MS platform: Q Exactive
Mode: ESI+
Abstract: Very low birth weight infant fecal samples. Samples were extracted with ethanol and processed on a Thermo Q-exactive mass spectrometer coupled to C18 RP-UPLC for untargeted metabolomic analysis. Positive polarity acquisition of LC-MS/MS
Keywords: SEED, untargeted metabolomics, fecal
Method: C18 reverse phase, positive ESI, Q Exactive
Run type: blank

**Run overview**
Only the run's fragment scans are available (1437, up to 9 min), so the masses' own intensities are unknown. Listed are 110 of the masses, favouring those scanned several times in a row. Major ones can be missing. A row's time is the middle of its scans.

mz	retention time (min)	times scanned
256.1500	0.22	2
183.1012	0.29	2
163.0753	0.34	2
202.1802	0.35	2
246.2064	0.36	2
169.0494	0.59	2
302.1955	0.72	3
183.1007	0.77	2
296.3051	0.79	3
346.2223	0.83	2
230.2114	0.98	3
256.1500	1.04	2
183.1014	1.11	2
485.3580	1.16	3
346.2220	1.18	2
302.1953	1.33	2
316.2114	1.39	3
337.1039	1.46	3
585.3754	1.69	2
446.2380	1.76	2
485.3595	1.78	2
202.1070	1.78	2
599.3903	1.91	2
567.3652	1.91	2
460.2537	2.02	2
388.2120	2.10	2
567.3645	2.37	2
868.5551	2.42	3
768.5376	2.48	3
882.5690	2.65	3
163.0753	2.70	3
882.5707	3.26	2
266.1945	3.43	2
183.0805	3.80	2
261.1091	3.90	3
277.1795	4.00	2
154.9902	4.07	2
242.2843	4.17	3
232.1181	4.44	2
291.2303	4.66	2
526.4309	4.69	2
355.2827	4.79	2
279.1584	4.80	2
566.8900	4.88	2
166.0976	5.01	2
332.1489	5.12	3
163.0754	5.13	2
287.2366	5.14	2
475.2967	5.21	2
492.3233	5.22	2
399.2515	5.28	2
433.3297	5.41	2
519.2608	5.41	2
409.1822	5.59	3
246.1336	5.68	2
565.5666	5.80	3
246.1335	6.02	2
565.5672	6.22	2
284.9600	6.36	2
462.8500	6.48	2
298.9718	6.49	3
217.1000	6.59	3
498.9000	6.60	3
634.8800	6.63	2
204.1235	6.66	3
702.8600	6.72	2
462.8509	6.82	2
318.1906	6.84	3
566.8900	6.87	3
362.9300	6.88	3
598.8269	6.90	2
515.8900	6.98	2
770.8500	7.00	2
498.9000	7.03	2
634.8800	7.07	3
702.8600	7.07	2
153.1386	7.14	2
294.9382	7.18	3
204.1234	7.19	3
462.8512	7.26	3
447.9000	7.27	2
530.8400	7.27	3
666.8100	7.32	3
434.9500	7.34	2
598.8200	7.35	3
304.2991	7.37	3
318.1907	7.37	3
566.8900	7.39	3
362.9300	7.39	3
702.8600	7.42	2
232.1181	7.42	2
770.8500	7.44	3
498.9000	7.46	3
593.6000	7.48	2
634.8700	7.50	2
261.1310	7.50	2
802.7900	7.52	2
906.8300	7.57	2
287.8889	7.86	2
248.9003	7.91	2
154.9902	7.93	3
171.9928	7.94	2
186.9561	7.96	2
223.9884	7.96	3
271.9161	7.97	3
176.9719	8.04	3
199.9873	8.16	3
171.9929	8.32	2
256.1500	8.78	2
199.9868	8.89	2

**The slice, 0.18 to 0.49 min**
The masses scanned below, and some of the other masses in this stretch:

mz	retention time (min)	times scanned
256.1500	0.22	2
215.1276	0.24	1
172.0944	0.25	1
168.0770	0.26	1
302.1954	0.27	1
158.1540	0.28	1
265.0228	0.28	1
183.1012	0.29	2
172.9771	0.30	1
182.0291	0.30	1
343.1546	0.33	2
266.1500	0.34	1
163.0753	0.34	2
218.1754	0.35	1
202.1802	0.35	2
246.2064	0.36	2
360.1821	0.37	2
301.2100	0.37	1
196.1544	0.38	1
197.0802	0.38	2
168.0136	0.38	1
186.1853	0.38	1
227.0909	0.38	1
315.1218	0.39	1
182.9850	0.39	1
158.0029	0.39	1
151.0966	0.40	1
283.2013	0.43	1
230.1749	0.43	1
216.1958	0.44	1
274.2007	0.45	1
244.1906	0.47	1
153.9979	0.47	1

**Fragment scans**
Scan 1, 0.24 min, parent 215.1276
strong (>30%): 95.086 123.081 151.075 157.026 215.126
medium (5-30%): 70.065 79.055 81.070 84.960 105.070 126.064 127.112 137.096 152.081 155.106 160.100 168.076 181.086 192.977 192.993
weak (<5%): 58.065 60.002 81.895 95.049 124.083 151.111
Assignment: Tentative composition C11H19O4+. This scan alone may not settle the call.
Peaks: 79.055 C6H7+; 81.070 C6H9+; 95.049 C6H7O+; 95.086 C7H11+; 105.070 C8H9+; 123.081 C8H11O+ (loss of C3H8O3); 127.112 C8H15O+ (loss of C3H4O3); 137.096 C9H13O+ (loss of C2H6O3); 151.075 C9H11O2+; 151.111 C10H15O+ (loss of CH2O2 + H2O); 155.106 C9H15O2+ (loss of C2H4O2); 181.086 C10H13O3+; 215.126 C11H19O4+ (precursor)

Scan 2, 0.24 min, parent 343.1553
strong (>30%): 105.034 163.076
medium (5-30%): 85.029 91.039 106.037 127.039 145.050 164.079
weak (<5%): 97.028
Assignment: Likely Di(propylene glycol) dibenzoate, CC(COCC(C)OC(=O)c1ccccc1)OC(=O)c1ccccc1 or a close isomer (C20H22O5, [M+H]+).
Structure candidates for C20H22O5 [M+H]+, most likely first: 0.43 Di(propylene glycol) dibenzoate, CC(COCC(C)OC(=O)c1ccccc1)OC(=O)c1ccccc1; 0.18 2-(2-benzoyloxypropoxy)propyl benzoate, CC(COC(=O)c1ccccc1)OCC(C)OC(=O)c1ccccc1; 0.06 2-(1-benzoyloxypropan-2-yloxy)propyl benzoate, CC(COC(=O)c1ccccc1)OC(C)COC(=O)c1ccccc1; 0.05 3-(3-benzoyloxypropoxy)propyl benzoate, O=C(OCCCOCCCOC(=O)c1ccccc1)c1ccccc1; 0.28 none of these
Peaks: 85.029 C4H5O2+; 91.039 C3H7O3+; 97.028 C5H5O2+; 105.034 C7H5O+; 127.039 C6H7O3+; 145.050 C6H9O4+; 163.076 C10H11O2+

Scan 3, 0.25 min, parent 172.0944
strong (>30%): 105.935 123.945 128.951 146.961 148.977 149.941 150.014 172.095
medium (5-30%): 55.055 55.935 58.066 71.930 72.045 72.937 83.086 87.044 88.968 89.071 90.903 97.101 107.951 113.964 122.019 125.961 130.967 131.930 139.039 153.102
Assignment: By mass alone: 58.066 C3H8N+. No formula scored well. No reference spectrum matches.

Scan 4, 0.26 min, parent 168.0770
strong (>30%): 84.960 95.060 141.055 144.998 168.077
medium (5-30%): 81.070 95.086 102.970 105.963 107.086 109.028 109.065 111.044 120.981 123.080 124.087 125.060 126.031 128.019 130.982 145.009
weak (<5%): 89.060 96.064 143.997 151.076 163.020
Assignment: Tentative composition C7H10N3O2+.

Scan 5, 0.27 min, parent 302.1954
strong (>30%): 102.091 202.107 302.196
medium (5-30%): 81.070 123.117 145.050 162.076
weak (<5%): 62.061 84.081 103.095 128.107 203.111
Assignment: [M+H]+ of C15H27NO5; a weak lead is CC1(C)CC(OC(=O)CCC(=O)O)CC(C)(C)N1CCO or something close to it.
Peaks: 62.061 C2H8NO+; 81.070 C6H9+; 84.081 C5H10N+; 102.091 C5H12NO+; 123.117 C9H15+; 128.107 C7H14NO+; 145.050 C6H9O4+; 162.076 C6H12NO4+; 202.107 C9H16NO4+; 302.196 C15H28NO5+ (precursor)

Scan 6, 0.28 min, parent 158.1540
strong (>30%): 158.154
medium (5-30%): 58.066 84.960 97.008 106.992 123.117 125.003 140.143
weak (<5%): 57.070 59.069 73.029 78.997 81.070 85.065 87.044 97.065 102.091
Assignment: [M+H]+ of C9H19NO; best candidate, uncertain: 2,2,6,6-Tetramethyl-4-piperidinol, CC1(C)CC(O)CC(C)(C)N1.
Structure candidates for C9H19NO [M+H]+, most likely first: 0.56 2,2,6,6-Tetramethyl-4-piperidinol, CC1(C)CC(O)CC(C)(C)N1; 0.44 none of these
Peaks: 57.070 C4H9+; 58.066 C3H8N+; 81.070 C6H9+; 85.065 C5H9O+ (loss of C4H11N); 102.091 C5H12NO+ (loss of C4H8); 123.117 C9H15+ (loss of H2O + NH3); 140.143 C9H18N+ (loss of H2O); 158.154 C9H20NO+ (precursor)

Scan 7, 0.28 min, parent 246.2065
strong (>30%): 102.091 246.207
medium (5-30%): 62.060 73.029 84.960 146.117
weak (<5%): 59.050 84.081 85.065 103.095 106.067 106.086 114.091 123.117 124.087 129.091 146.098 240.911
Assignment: Ion formula C13H28NO3+; adduct and structure open.
Peaks: 59.050 C3H7O+; 62.060 C2H8NO+; 73.029 C3H5O2+; 84.081 C5H10N+; 85.065 C5H9O+; 102.091 C5H12NO+; 106.086 C4H12NO2+; 114.091 C6H12NO+; 123.117 C9H15+; 129.091 C7H13O2+; 146.117 C7H16NO2+; 246.207 C13H28NO3+ (precursor)

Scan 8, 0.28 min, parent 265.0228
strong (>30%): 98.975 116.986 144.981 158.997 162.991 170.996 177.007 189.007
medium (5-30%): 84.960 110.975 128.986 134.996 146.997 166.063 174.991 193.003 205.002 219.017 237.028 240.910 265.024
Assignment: Reads as calcium adduct ion (CaC7H13O8+).

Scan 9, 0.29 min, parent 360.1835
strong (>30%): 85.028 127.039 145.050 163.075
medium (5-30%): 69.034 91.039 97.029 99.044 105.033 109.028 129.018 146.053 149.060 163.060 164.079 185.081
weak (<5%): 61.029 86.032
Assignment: [M+NH4]+ of C20H22O5; a weak lead is Di(propylene glycol) dibenzoate, CC(COCC(C)OC(=O)c1ccccc1)OC(=O)c1ccccc1 or something close to it. This scan alone may not settle the call.
Structure candidates for C20H22O5 [M+NH4]+, most likely first: 0.26 Di(propylene glycol) dibenzoate, CC(COCC(C)OC(=O)c1ccccc1)OC(=O)c1ccccc1; 0.13 2-(2-benzoyloxypropoxy)propyl benzoate, CC(COC(=O)c1ccccc1)OCC(C)OC(=O)c1ccccc1; 0.07 2-(1-benzoyloxypropan-2-yloxy)propyl benzoate, CC(COC(=O)c1ccccc1)OC(C)COC(=O)c1ccccc1; 0.04 3-(3-benzoyloxypropoxy)propyl benzoate, O=C(OCCCOCCCOC(=O)c1ccccc1)c1ccccc1; 0.50 none of these
Peaks: 61.029 C2H5O2+; 69.034 C4H5O+; 85.028 C4H5O2+; 91.039 C3H7O3+; 97.029 C5H5O2+; 99.044 C5H7O2+; 105.033 C7H5O+; 109.028 C6H5O2+; 127.039 C6H7O3+; 129.018 C5H5O4+; 145.050 C6H9O4+; 149.060 C9H9O2+; 163.060 C6H11O5+; 163.075 C10H11O2+; 185.081 C9H13O4+

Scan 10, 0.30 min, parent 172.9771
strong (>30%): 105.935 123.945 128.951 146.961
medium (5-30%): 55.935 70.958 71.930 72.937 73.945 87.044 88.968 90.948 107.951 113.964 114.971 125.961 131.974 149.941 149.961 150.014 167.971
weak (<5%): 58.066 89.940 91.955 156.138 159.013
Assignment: Likely inorganic or metal-containing ion.

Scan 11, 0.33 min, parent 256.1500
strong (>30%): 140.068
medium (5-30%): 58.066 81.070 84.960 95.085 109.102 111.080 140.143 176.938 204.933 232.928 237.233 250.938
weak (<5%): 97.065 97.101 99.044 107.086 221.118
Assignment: By mass alone: 140.143 C9H18N+, 109.102 C8H13+, 58.066 C3H8N+. No formula scored well. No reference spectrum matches.

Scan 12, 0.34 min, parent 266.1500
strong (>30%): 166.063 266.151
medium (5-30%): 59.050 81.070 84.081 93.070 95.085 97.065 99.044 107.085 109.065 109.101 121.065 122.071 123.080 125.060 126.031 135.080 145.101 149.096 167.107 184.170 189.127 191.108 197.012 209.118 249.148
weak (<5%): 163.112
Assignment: By mass alone: 84.081 C5H10N+, 59.050 C3H7O+. Tentative formulas, best first: C13H20N3O3+ 0.30. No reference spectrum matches.

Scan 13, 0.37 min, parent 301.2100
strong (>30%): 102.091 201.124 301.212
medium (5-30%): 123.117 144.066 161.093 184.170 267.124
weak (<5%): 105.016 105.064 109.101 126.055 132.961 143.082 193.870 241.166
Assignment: Tentative composition C15H29N2O4+. This ion alone may not settle the call.
Peaks: 102.091 C5H12NO+; 105.064 C3H9N2O2+; 109.101 C8H13+; 123.117 C9H15+; 126.055 C6H8NO2+; 143.082 C6H11N2O2+; 144.066 C6H10NO3+; 161.093 C6H13N2O3+; 184.170 C11H22NO+; 201.124 C9H17N2O3+; 301.212 C15H29N2O4+ (precursor)

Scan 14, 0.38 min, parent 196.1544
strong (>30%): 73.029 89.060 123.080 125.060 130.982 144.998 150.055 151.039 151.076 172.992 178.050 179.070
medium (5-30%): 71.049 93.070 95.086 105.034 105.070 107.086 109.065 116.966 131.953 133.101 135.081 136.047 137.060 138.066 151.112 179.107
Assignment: Ion formula C8H22NO4+; adduct and structure open. This scan alone may not settle the call. Some main peaks are unassigned, so the spectrum may be mixed.

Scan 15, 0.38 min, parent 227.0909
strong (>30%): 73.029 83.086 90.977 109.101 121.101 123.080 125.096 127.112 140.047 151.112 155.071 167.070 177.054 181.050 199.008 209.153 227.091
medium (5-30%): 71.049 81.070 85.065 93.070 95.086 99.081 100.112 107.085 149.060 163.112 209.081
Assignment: Precursor loses H2O to 209.081, C2H6O to 181.050, C2H4O2 to 167.070. By mass alone: 83.086 C6H11+, 73.029 C3H5O2+. No formula scored well. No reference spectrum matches.

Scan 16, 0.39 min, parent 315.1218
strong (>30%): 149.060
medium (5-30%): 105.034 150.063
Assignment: Likely Diethylene glycol dibenzoate, O=C(OCCOCCOC(=O)c1ccccc1)c1ccccc1 (C18H18O5, [M+H]+).
Structure candidates for C18H18O5 [M+H]+, most likely first: 0.84 Diethylene glycol dibenzoate, O=C(OCCOCCOC(=O)c1ccccc1)c1ccccc1; 0.16 none of these
Peaks: 105.034 C7H5O+ benzoyl; 149.060 C9H9O2+

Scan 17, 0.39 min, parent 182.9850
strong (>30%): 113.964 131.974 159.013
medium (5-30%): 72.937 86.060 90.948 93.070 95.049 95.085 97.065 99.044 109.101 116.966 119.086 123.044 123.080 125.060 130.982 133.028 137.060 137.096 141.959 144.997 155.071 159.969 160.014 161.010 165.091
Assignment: Reads as iron adduct ion (FeC5H7N2O2+).

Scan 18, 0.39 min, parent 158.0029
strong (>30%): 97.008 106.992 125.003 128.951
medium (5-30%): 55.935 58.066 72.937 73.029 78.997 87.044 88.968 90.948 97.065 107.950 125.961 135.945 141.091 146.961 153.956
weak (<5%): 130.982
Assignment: No formula scored well. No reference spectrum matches.

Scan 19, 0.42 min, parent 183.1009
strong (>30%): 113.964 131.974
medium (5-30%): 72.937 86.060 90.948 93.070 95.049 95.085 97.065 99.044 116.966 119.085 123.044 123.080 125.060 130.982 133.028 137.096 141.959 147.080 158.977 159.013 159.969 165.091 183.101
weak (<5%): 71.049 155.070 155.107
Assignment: Ion formula C10H15O3+; adduct and structure open. This scan alone may not settle the call. Some main peaks are unassigned, so the spectrum may be mixed.

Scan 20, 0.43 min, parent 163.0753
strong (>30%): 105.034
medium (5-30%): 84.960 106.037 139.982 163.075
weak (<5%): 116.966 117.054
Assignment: Ion formula C10H11O2+; adduct and structure open. Possibly formed in the source.
Peaks: 105.034 C7H5O+ (loss of C3H6O); 163.075 C10H11O2+ (precursor)

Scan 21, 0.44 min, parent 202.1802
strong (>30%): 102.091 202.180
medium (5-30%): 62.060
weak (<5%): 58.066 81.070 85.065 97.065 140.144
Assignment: Level 3: C11H23NO2 | [M+H]+ | 4-Hydroxy-1-(2-hydroxyethyl)-2,2,6,6-tetramethylpiperidine or isomer | CC1(C)CC(O)CC(C)(C)N1CCO.
Peaks: 58.066 C3H8N+; 62.060 C2H8NO+; 81.070 C6H9+; 85.065 C5H9O+; 102.091 C5H12NO+; 202.180 C11H24NO2+ (precursor)

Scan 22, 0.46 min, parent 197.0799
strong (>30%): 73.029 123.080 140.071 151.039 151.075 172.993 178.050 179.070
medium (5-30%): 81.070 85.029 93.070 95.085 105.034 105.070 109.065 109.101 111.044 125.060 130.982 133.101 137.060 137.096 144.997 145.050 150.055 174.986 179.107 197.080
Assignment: Ion formula C10H13O4+; adduct and structure open.
Structure candidates for C10H12O4 [M+H]+, most likely first: 0.25 Cantharidin, CC12C(=O)OC(=O)C1(C)C1CCC2O1; 0.05 beta-Hydroxypropiovanillone, COc1cc(C(=O)CCO)ccc1O; 0.03 Curvulide B1, CC1OC(=O)C=CC(O)C=CC2OC12; 0.67 none of these
Peaks: 73.029 C3H5O2+; 81.070 C6H9+; 85.029 C4H5O2+; 93.070 C7H9+; 95.085 C7H11+; 105.034 C7H5O+ (loss of C3H8O3); 105.070 C8H9+ (loss of C2H4O4); 109.065 C7H9O+ (loss of C3H4O3); 109.101 C8H13+ (loss of C2O4); 111.044 C6H7O2+ (loss of C4H6O2); 123.080 C8H11O+ (loss of C2H2O3); 125.060 C7H9O2+ (loss of C3H4O2); 137.060 C8H9O2+ (loss of C2H4O2); 145.050 C6H9O4+ (loss of C4H4); 151.039 C8H7O3+ (loss of C2H6O); 151.075 C9H11O2+ (loss of CH2O2); 179.070 C10H11O3+ (loss of H2O); 197.080 C10H13O4+ (precursor)

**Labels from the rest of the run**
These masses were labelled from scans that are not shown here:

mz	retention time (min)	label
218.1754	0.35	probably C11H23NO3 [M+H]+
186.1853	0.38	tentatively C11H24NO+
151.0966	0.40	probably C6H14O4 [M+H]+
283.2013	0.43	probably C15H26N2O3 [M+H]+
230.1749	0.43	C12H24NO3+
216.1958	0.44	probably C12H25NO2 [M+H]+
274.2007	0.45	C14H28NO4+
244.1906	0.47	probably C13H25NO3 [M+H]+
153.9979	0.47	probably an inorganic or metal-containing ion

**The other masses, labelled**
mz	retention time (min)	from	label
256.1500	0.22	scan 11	not assigned
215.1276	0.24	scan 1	tentatively C11H19O4+
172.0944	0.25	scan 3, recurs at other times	not assigned (perhaps background, or a peak's tail)
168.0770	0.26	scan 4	tentatively C7H10N3O2+
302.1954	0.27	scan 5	tentatively CC1(C)CC(OC(=O)CCC(=O)O)CC(C)(C)N1CCO or an isomer, C15H27NO5 [M+H]+, usually a lab contaminant
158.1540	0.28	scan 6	tentatively 2,2,6,6-Tetramethyl-4-piperidinol, C9H19NO [M+H]+, usually a lab contaminant
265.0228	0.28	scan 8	probably a calcium adduct ion
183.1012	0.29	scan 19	probably C10H15O3+ (the spectrum may be mixed)
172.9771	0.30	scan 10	probably an inorganic or metal-containing ion
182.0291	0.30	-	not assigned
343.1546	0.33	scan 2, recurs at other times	likely Di(propylene glycol) dibenzoate or an isomer, C20H22O5 [M+H]+, usually a lab contaminant (perhaps background, or a peak's tail)
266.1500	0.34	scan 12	not assigned
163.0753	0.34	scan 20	C10H11O2+
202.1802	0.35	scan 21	tentatively 4-Hydroxy-1-(2-hydroxyethyl)-2,2,6,6-tetramethylpiperidine or an isomer, C11H23NO2 [M+H]+, usually a lab contaminant
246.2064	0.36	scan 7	C13H28NO3+
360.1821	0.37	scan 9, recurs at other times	tentatively Di(propylene glycol) dibenzoate or an isomer, C20H22O5 [M+NH4]+, usually a lab contaminant (perhaps background, or a peak's tail)
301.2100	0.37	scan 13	tentatively C15H29N2O4+
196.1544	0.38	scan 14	probably C8H22NO4+ (the spectrum may be mixed)
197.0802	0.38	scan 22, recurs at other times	C10H13O4+ (perhaps background, or a peak's tail)
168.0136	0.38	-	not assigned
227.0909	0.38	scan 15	not assigned
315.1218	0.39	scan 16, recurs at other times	likely Diethylene glycol dibenzoate, C18H18O5 [M+H]+, usually a lab contaminant (perhaps background, or a peak's tail)
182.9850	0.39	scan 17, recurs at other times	probably an iron adduct ion (perhaps background, or a peak's tail)
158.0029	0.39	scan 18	not assigned